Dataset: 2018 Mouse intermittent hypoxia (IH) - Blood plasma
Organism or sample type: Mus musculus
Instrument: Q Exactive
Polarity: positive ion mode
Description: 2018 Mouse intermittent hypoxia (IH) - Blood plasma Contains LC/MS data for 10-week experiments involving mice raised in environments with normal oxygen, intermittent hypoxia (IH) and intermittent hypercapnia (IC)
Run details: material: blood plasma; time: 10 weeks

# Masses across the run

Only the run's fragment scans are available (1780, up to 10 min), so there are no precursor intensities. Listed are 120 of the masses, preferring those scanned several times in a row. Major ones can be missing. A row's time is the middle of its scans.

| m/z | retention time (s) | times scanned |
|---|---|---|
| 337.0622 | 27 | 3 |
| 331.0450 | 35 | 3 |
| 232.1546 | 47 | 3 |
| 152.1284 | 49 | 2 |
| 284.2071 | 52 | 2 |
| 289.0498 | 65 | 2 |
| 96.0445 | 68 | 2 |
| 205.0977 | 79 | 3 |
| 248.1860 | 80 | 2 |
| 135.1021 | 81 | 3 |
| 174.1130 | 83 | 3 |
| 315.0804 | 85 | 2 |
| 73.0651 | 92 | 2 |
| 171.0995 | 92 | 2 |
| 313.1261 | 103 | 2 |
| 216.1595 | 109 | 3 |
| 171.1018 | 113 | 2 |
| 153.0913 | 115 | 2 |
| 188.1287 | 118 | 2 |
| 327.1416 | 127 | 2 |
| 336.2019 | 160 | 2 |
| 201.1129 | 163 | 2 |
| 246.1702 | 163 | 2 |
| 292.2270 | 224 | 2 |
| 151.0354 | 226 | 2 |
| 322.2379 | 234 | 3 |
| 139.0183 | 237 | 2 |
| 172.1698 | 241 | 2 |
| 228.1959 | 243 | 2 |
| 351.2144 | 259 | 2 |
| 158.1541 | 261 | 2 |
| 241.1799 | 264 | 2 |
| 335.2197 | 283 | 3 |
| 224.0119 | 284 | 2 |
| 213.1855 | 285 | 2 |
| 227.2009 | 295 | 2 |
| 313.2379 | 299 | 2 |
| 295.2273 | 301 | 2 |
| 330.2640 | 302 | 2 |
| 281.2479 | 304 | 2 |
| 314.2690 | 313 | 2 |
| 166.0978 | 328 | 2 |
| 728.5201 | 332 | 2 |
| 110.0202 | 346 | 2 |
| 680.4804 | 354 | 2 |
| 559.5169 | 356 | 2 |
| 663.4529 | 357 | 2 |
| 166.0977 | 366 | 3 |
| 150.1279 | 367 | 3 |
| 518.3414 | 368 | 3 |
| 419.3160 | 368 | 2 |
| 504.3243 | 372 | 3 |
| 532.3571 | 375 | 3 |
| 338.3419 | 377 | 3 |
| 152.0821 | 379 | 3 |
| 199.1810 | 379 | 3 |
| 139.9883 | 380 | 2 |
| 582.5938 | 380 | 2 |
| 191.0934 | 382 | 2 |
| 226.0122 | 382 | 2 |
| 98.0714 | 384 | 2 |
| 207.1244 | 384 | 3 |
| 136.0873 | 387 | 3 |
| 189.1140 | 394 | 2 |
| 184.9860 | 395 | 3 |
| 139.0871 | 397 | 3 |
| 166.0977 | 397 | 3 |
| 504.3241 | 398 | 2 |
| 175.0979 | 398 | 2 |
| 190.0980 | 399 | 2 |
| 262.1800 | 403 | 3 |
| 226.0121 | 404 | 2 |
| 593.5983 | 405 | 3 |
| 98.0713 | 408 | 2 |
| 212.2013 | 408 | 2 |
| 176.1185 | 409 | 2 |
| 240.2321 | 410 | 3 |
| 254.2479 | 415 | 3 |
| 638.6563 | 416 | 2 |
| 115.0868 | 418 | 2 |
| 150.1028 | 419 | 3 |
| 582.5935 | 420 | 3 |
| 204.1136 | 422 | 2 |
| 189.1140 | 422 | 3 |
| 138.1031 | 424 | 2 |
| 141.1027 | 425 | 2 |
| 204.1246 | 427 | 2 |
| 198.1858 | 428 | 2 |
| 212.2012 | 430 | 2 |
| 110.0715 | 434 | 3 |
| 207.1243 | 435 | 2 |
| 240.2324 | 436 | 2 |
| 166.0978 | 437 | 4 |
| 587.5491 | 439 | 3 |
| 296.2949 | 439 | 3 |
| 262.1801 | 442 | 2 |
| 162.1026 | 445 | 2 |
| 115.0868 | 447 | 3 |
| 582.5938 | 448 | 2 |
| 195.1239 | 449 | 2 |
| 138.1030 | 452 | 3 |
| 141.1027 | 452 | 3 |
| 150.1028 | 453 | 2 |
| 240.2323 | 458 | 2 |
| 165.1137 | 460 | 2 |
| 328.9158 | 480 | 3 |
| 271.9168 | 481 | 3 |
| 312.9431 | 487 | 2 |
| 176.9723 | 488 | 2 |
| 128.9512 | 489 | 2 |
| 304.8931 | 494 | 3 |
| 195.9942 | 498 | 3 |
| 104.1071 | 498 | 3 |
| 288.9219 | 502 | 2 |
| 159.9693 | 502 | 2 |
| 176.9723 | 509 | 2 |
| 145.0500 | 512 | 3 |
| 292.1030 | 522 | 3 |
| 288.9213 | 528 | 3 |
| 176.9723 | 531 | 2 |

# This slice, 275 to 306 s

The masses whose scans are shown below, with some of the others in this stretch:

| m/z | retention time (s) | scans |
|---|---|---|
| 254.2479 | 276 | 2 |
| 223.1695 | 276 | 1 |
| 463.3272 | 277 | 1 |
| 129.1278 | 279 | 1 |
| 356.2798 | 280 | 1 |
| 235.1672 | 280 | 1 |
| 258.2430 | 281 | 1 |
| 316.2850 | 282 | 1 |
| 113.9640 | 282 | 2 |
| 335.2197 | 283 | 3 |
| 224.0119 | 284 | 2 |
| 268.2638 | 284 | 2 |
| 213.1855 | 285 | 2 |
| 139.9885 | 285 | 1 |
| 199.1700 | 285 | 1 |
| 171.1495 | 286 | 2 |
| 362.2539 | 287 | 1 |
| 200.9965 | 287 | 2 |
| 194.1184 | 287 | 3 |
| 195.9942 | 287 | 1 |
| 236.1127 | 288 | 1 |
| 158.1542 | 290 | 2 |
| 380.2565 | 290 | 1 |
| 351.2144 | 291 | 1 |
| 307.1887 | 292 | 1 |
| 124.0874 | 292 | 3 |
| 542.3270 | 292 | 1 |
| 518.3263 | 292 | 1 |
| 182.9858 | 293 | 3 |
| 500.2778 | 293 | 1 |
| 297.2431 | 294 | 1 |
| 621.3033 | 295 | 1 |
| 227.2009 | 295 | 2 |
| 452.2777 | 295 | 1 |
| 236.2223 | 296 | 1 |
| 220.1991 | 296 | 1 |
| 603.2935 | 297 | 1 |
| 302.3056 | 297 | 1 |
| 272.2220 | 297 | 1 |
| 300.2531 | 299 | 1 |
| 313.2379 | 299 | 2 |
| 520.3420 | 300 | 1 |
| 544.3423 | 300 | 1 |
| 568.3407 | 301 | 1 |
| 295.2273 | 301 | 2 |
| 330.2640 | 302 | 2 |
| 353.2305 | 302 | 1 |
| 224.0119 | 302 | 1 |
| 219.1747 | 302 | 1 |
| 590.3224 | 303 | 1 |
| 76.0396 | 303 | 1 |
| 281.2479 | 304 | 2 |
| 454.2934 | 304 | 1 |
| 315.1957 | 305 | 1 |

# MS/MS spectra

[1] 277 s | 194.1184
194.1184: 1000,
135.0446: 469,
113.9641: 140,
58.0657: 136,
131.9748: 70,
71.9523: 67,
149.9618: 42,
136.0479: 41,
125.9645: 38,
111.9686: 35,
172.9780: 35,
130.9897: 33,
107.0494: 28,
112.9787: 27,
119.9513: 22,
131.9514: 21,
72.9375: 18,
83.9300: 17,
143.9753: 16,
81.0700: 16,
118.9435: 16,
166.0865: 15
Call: [M]+ of C11H16NO2; best candidate, uncertain: (4-carboxyphenyl)methyl-trimethylazanium, C[N+](C)(C)Cc1ccc(C(=O)O)cc1.
Ranked candidates for C11H16NO2 [M]+: (4-carboxyphenyl)methyl-trimethylazanium, C[N+](C)(C)Cc1ccc(C(=O)O)cc1: 0.58; other: 0.42
Assigned peaks: 58.0657 C3H8N+; 107.0494 C7H7O+; 135.0446 C8H7O2+; 194.1184 C11H16NO2+ (precursor)

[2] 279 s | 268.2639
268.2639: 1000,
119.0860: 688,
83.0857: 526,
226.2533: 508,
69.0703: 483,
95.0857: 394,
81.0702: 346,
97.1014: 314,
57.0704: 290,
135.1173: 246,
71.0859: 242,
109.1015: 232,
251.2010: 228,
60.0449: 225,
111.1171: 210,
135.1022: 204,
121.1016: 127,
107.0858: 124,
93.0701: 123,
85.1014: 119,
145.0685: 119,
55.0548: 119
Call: Ion formula C17H34NO+; adduct and structure open.
Assigned peaks: 55.0548 C4H7+; 57.0704 C4H9+; 60.0449 C2H6NO+; 69.0703 C5H9+; 71.0859 C5H11+; 81.0702 C6H9+; 83.0857 C6H11+; 85.1014 C6H13+; 93.0701 C7H9+; 95.0857 C7H11+; 97.1014 C7H13+; 107.0858 C8H11+; 109.1015 C8H13+; 111.1171 C8H15+; 119.0860 C9H11+; 121.1016 C9H13+; 135.1173 C10H15+; 226.2533 C15H32N+; 268.2639 C17H34NO+ (precursor)

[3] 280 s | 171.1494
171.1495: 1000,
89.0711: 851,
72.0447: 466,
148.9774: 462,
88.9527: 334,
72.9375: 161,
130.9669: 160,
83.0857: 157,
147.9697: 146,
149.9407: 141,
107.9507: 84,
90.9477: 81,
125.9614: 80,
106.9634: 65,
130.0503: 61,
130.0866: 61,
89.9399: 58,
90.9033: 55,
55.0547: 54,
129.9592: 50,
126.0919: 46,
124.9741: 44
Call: Ion formula C9H19N2O+; adduct and structure open.
Ranked candidates for C9H18N2O [M+H]+: 3-Cyclohexyl-1,1-dimethylurea, CN(C)C(=O)NC1CCCCC1: 0.38; other: 0.62
Assigned peaks: 55.0547 C4H7+; 72.0447 C3H6NO+; 83.0857 C6H11+; 89.0711 C3H9N2O+; 126.0919 C7H12NO+; 171.1495 C9H19N2O+ (precursor)

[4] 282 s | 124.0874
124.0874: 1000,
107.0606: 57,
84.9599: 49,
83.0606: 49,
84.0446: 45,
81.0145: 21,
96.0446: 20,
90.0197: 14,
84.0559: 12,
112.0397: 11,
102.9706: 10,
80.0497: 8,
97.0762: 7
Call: Ion formula C6H10N3+; adduct and structure open.

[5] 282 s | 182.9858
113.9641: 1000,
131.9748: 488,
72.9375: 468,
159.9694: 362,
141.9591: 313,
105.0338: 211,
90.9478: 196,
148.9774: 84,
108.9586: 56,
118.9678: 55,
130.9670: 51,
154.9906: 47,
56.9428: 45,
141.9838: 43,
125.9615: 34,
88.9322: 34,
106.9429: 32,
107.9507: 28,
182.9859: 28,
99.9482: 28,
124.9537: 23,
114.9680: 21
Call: Likely inorganic or metal-containing ion.

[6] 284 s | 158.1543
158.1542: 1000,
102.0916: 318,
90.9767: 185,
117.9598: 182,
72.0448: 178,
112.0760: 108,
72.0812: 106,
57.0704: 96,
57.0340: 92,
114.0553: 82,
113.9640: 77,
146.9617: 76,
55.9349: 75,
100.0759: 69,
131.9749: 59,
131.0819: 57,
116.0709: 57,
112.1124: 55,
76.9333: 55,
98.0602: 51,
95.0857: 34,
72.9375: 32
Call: Tentative composition C9H20NO+.

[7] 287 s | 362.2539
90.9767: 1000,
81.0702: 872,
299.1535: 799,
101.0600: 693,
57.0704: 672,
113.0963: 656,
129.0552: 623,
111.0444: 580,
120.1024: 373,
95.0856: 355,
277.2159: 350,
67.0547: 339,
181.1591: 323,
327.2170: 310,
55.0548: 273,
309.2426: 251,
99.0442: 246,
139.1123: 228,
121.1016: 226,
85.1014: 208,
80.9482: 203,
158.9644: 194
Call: Mass differences fit H2O + NH3 to 327.2170. Fragments with one fitting formula: 139.1123 C9H15O+, 129.0552 C6H9O3+, 121.1016 C9H13+, 120.1024 C5H14NO2+, 113.0963 C7H13O+, 111.0444 C6H7O2+, 101.0600 C5H9O2+, 99.0442 C5H7O2+, 95.0856 C7H11+, 85.1014 C6H13+, 81.0702 C6H9+, 67.0547 C5H7+, 57.0704 C4H9+, 55.0548 C4H7+.

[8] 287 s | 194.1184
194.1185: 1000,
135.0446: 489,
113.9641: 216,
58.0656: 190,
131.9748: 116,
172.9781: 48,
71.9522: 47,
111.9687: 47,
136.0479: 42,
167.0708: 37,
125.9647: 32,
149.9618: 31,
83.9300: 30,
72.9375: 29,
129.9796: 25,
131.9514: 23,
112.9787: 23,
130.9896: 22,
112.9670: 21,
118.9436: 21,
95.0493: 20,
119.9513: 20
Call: [M]+ of C11H16NO2; best candidate, uncertain: (4-carboxyphenyl)methyl-trimethylazanium, C[N+](C)(C)Cc1ccc(C(=O)O)cc1.
Ranked candidates for C11H16NO2 [M]+: (4-carboxyphenyl)methyl-trimethylazanium, C[N+](C)(C)Cc1ccc(C(=O)O)cc1: 0.58; other: 0.42
Assigned peaks: 58.0656 C3H8N+; 95.0493 C6H7O+; 135.0446 C8H7O2+; 194.1185 C11H16NO2+ (precursor)

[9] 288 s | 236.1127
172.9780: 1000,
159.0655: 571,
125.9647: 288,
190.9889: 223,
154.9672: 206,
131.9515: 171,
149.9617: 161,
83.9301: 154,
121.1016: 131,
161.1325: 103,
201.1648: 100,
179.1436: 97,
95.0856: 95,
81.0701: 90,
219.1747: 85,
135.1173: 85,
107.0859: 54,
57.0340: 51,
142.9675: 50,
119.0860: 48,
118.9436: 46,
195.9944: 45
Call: Ion formula C9H18NO6+; adduct and structure open. Some main peaks are unassigned, so the spectrum may be mixed.

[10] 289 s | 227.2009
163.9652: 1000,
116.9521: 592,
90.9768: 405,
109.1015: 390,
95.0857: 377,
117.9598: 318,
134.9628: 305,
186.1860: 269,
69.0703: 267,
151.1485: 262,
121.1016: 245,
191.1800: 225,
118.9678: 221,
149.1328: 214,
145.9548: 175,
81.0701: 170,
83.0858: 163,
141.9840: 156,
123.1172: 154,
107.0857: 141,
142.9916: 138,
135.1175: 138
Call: Likely formula C14H26O2 ([M+H]+, ion C14H27O2+). Some main peaks are unassigned, so the spectrum may be mixed.

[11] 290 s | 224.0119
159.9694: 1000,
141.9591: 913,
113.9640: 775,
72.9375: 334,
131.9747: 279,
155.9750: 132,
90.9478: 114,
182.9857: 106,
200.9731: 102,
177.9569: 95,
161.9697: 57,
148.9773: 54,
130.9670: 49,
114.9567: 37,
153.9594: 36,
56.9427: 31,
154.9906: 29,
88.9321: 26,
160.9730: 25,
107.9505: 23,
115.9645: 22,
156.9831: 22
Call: Likely inorganic or metal-containing ion.

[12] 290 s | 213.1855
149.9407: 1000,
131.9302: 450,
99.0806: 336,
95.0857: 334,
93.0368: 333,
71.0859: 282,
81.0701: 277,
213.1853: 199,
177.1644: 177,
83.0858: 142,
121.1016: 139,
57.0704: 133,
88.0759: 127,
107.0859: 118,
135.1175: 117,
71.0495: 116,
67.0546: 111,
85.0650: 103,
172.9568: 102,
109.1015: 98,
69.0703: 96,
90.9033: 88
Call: Likely formula C13H24O2 ([M+H]+, ion C13H25O2+).
Assigned peaks: 57.0704 C4H9+; 67.0546 C5H7+; 69.0703 C5H9+; 71.0495 C4H7O+; 71.0859 C5H11+; 81.0701 C6H9+; 83.0858 C6H11+; 85.0650 C5H9O+; 95.0857 C7H11+; 99.0806 C6H11O+; 107.0859 C8H11+; 109.1015 C8H13+; 135.1175 C10H15+; 177.1644 C13H21+; 213.1853 C13H25O2+ (precursor)

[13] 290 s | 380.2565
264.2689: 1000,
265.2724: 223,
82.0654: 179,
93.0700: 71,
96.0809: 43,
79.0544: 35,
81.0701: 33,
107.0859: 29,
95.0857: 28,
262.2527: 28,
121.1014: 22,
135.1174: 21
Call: Probably SPBP 18:1;O2, C18H38NO5P, as [M+H]+. Some main peaks are unassigned, so the spectrum may be mixed.

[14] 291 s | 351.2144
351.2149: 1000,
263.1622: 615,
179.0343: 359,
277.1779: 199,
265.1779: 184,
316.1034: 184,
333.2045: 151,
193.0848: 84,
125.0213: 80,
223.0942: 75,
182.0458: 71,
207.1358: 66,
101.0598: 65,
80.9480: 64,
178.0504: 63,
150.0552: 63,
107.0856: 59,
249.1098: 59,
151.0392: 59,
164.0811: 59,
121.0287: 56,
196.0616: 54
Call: Likely formula C18H32O5 ([M+Na]+, ion C18H32NaO5+).
Assigned peaks: 101.0598 C5H9O2+; 107.0856 C8H11+; 121.0287 C7H5O2+; 125.0213 C4H6NaO3+; 151.0392 C8H7O3+; 193.0848 C9H14NaO3+; 207.1358 C11H20NaO2+; 223.0942 C10H16NaO4+; 249.1098 C12H18NaO4+; 263.1622 C14H24NaO3+; 265.1779 C14H26NaO3+; 277.1779 C15H26NaO3+; 333.2045 C18H30NaO4+; 351.2149 C18H32NaO5+ (precursor)

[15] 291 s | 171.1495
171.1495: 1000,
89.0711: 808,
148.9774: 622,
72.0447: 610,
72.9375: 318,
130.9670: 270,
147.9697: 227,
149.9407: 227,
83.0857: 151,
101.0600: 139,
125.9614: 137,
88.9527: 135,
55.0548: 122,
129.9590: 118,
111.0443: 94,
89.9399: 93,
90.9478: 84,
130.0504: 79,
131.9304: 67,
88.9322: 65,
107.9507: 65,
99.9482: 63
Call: Tentative composition C9H19N2O+. This scan alone may not settle the call.

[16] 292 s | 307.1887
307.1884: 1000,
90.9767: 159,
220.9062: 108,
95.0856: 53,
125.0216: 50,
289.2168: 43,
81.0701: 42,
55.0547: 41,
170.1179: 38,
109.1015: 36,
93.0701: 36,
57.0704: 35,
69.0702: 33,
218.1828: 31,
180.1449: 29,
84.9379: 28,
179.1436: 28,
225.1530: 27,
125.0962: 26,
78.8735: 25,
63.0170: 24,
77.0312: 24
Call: Ion formula C16H28NaO4+; adduct and structure open. This ion alone may not settle the call.

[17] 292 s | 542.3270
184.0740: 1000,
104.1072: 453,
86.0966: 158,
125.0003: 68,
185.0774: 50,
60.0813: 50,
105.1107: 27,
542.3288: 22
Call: Lipid: LPC 20:5 (C28H48NO7P, [M+H]+).
Assigned peaks: 60.0813 C3H10N+; 86.0966 C5H12N+; 104.1072 C5H14NO+; 125.0003 C2H6O4P+; 184.0740 C5H15NO4P+; 542.3288 C28H49NO7P+ (precursor)

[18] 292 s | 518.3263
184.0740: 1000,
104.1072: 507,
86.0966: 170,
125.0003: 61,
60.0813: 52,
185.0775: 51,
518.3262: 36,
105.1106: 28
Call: lysophosphatidylcholine; LPC 18:3; C26H48NO7P; [M+H]+. The chain is known only by its carbons and double bonds.
Assigned peaks: 60.0813 C3H10N+; 86.0966 C5H12N+; 104.1072 C5H14NO+; 125.0003 C2H6O4P+; 184.0740 C5H15NO4P+; 518.3262 C26H49NO7P+ (precursor)

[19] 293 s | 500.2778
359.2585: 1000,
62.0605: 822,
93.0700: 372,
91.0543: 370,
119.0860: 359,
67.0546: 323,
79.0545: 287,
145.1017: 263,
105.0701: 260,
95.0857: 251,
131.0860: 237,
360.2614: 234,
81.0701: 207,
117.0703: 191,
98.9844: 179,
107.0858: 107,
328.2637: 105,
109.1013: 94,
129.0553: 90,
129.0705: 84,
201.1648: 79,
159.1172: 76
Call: Fragments are those of a lysophosphatidylethanolamine. Mass fits LPE 20:5, C25H42NO7P, as [M+H]+. The chain is known only by its carbons and double bonds.
Assigned peaks: 62.0605 C2H8NO+; 67.0546 C5H7+; 79.0545 C6H7+; 81.0701 C6H9+; 91.0543 C7H7+; 93.0700 C7H9+; 95.0857 C7H11+; 98.9844 H4O4P+; 105.0701 C8H9+; 107.0858 C8H11+; 109.1013 C8H13+; 117.0703 C9H9+; 119.0860 C9H11+; 129.0553 C6H9O3+; 129.0705 C10H9+; 131.0860 C10H11+; 145.1017 C11H13+; 159.1172 C12H15+; 201.1648 C15H21+; 328.2637 C22H34NO+; 359.2585 C23H35O3+

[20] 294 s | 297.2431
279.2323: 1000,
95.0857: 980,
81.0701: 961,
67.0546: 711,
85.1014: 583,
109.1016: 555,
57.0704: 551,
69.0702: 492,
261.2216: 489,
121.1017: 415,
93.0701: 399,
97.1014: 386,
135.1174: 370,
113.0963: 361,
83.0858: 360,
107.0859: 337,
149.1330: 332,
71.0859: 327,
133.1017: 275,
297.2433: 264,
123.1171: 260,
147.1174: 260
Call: Tentatively the lipid FA 18:1;O2 (C18H34O4, [M+H-H2O]+).
Assigned peaks: 57.0704 C4H9+; 67.0546 C5H7+; 69.0702 C5H9+; 71.0859 C5H11+; 81.0701 C6H9+; 83.0858 C6H11+; 85.1014 C6H13+; 93.0701 C7H9+; 95.0857 C7H11+; 97.1014 C7H13+; 107.0859 C8H11+; 109.1016 C8H13+; 113.0963 C7H13O+; 121.1017 C9H13+; 123.1171 C9H15+; 133.1017 C10H13+; 135.1174 C10H15+; 147.1174 C11H15+; 149.1330 C11H17+; 261.2216 C18H29O+; 279.2323 C18H31O2+; 297.2433 C18H33O3+ (precursor)

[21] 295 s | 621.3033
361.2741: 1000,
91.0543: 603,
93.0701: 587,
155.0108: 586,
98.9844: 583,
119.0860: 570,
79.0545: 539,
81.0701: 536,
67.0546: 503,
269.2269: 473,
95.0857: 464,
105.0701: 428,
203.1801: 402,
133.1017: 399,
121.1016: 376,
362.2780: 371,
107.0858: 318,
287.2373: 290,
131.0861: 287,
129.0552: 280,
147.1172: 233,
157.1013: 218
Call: Tentatively the lipid LPI 20:4 (C29H49O12P, [M+H]+).
Assigned peaks: 67.0546 C5H7+; 79.0545 C6H7+; 81.0701 C6H9+; 91.0543 C7H7+; 93.0701 C7H9+; 95.0857 C7H11+; 98.9844 H4O4P+; 105.0701 C8H9+; 107.0858 C8H11+; 119.0860 C9H11+; 121.1016 C9H13+; 129.0552 C6H9O3+; 131.0861 C10H11+; 133.1017 C10H13+; 147.1172 C11H15+; 155.0108 C3H8O5P+; 157.1013 C12H13+; 203.1801 C15H23+; 269.2269 C20H29+; 287.2373 C20H31O+; 361.2741 C23H37O3+

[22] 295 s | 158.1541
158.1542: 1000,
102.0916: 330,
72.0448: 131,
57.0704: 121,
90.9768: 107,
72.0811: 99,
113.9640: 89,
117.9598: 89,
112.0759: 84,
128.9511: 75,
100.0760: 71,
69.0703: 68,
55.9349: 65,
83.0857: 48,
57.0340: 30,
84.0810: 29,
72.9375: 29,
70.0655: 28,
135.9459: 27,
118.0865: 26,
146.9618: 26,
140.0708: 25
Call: Likely formula C9H19NO ([M+H]+, ion C9H20NO+).
Assigned peaks: 57.0340 C3H5O+; 57.0704 C4H9+; 69.0703 C5H9+; 70.0655 C4H8N+; 72.0448 C3H6NO+; 72.0811 C4H10N+; 83.0857 C6H11+; 84.0810 C5H10N+; 100.0760 C5H10NO+; 102.0916 C5H12NO+; 158.1542 C9H20NO+ (precursor)

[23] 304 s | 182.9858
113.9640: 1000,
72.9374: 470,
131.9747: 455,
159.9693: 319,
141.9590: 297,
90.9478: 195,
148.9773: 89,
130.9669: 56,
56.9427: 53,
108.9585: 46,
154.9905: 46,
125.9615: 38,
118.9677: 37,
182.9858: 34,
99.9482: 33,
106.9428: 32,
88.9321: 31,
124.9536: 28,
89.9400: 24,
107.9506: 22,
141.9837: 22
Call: Likely inorganic or metal-containing ion.

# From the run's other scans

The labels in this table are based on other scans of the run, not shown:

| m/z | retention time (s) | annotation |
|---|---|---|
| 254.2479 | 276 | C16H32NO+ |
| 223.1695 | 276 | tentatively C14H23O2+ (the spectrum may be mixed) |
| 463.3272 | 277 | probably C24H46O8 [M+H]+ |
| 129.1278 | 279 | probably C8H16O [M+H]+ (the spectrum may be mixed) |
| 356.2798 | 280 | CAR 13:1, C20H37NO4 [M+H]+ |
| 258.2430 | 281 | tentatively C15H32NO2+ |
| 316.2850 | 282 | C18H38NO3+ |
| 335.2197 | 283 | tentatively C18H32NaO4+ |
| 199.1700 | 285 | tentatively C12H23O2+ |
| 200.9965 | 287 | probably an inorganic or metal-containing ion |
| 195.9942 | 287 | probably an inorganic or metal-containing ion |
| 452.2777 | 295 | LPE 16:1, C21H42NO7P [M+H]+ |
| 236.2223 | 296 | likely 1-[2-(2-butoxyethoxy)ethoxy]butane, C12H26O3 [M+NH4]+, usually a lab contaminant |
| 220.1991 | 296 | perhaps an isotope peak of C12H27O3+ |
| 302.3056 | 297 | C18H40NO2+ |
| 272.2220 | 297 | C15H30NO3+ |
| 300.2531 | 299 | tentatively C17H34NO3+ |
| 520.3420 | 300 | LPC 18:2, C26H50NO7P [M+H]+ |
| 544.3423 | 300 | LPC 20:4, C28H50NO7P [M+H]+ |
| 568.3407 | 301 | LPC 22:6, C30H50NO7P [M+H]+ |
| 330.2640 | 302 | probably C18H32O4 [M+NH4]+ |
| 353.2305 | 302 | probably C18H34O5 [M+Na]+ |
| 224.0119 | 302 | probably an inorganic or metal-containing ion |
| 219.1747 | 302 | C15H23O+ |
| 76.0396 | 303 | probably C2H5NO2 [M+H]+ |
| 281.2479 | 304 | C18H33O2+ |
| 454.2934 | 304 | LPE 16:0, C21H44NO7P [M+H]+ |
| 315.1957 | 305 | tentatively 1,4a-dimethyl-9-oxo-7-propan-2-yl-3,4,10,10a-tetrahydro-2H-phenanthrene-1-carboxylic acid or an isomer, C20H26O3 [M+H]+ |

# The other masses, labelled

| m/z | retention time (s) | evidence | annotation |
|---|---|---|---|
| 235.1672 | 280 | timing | probably [M+Na]+ of the molecule that gives 213.1855 (C13H24O2) |
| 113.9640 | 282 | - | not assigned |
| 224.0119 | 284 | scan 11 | probably an inorganic or metal-containing ion |
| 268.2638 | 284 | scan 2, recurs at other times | C17H34NO+ (perhaps background, or a peak's tail) |
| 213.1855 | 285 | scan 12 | probably C13H24O2 [M+H]+ |
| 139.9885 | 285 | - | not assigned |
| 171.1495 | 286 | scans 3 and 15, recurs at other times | C9H19N2O+ (perhaps background, or a peak's tail) |
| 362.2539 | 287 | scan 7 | not assigned |
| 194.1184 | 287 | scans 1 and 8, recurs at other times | tentatively (4-carboxyphenyl)methyl-trimethylazanium, C11H16NO2 [M]+, usually a lab contaminant (perhaps background, or a peak's tail) |
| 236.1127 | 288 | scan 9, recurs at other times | probably C9H18NO6+ (the spectrum may be mixed) (perhaps background, or a peak's tail) |
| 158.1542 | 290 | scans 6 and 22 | probably C9H19NO [M+H]+ |
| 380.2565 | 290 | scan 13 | likely SPBP 18:1;O2, C18H38NO5P [M+H]+ (the spectrum may be mixed) |
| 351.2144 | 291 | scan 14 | probably C18H32O5 [M+Na]+ |
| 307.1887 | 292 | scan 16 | probably C16H28NaO4+ |
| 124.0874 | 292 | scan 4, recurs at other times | probably C6H10N3+ (perhaps background, or a peak's tail) |
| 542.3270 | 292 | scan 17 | LPC 20:5, C28H48NO7P [M+H]+ |
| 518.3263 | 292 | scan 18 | LPC 18:3, C26H48NO7P [M+H]+ |
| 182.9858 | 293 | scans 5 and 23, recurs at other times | probably an inorganic or metal-containing ion (perhaps background, or a peak's tail) |
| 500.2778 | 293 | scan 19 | LPE 20:5, C25H42NO7P [M+H]+ |
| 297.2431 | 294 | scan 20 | tentatively FA 18:1;O2, C18H34O4 [M+H-H2O]+ |
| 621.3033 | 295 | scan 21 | tentatively LPI 20:4, C29H49O12P [M+H]+ |
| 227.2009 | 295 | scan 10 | probably C14H26O2 [M+H]+ (the spectrum may be mixed) |
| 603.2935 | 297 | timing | probably [M+H-H2O]+ of the molecule that gives 621.3033 (tentatively LPI 20:4) |
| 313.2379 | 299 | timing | probably [M+H]+ of the molecule that gives 330.2640 (C18H32O4) |
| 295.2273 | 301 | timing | probably [M+H-H2O]+ of the molecule that gives 330.2640 (C18H32O4) |
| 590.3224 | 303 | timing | probably [M+Na]+ of the molecule that gives 568.3407 (LPC 22:6) |

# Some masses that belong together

- At 285 s, 2 masses probably come from one molecule, C13H24O2: 213.1855 [M+H]+ and 235.1672 [M+Na]+.
- At 295 s, 2 masses probably come from one molecule, tentatively LPI 20:4 (C29H49O12P): 621.3033 [M+H]+ and 603.2935 [M+H-H2O]+.
- At 301 s, 2 masses probably come from one molecule, LPC 22:6 (C30H50NO7P): 568.3407 [M+H]+ and 590.3224 [M+Na]+.
- At 302 s, 3 masses probably come from one molecule, C18H32O4: 330.2640 [M+NH4]+, 313.2379 [M+H]+ and 295.2273 [M+H-H2O]+.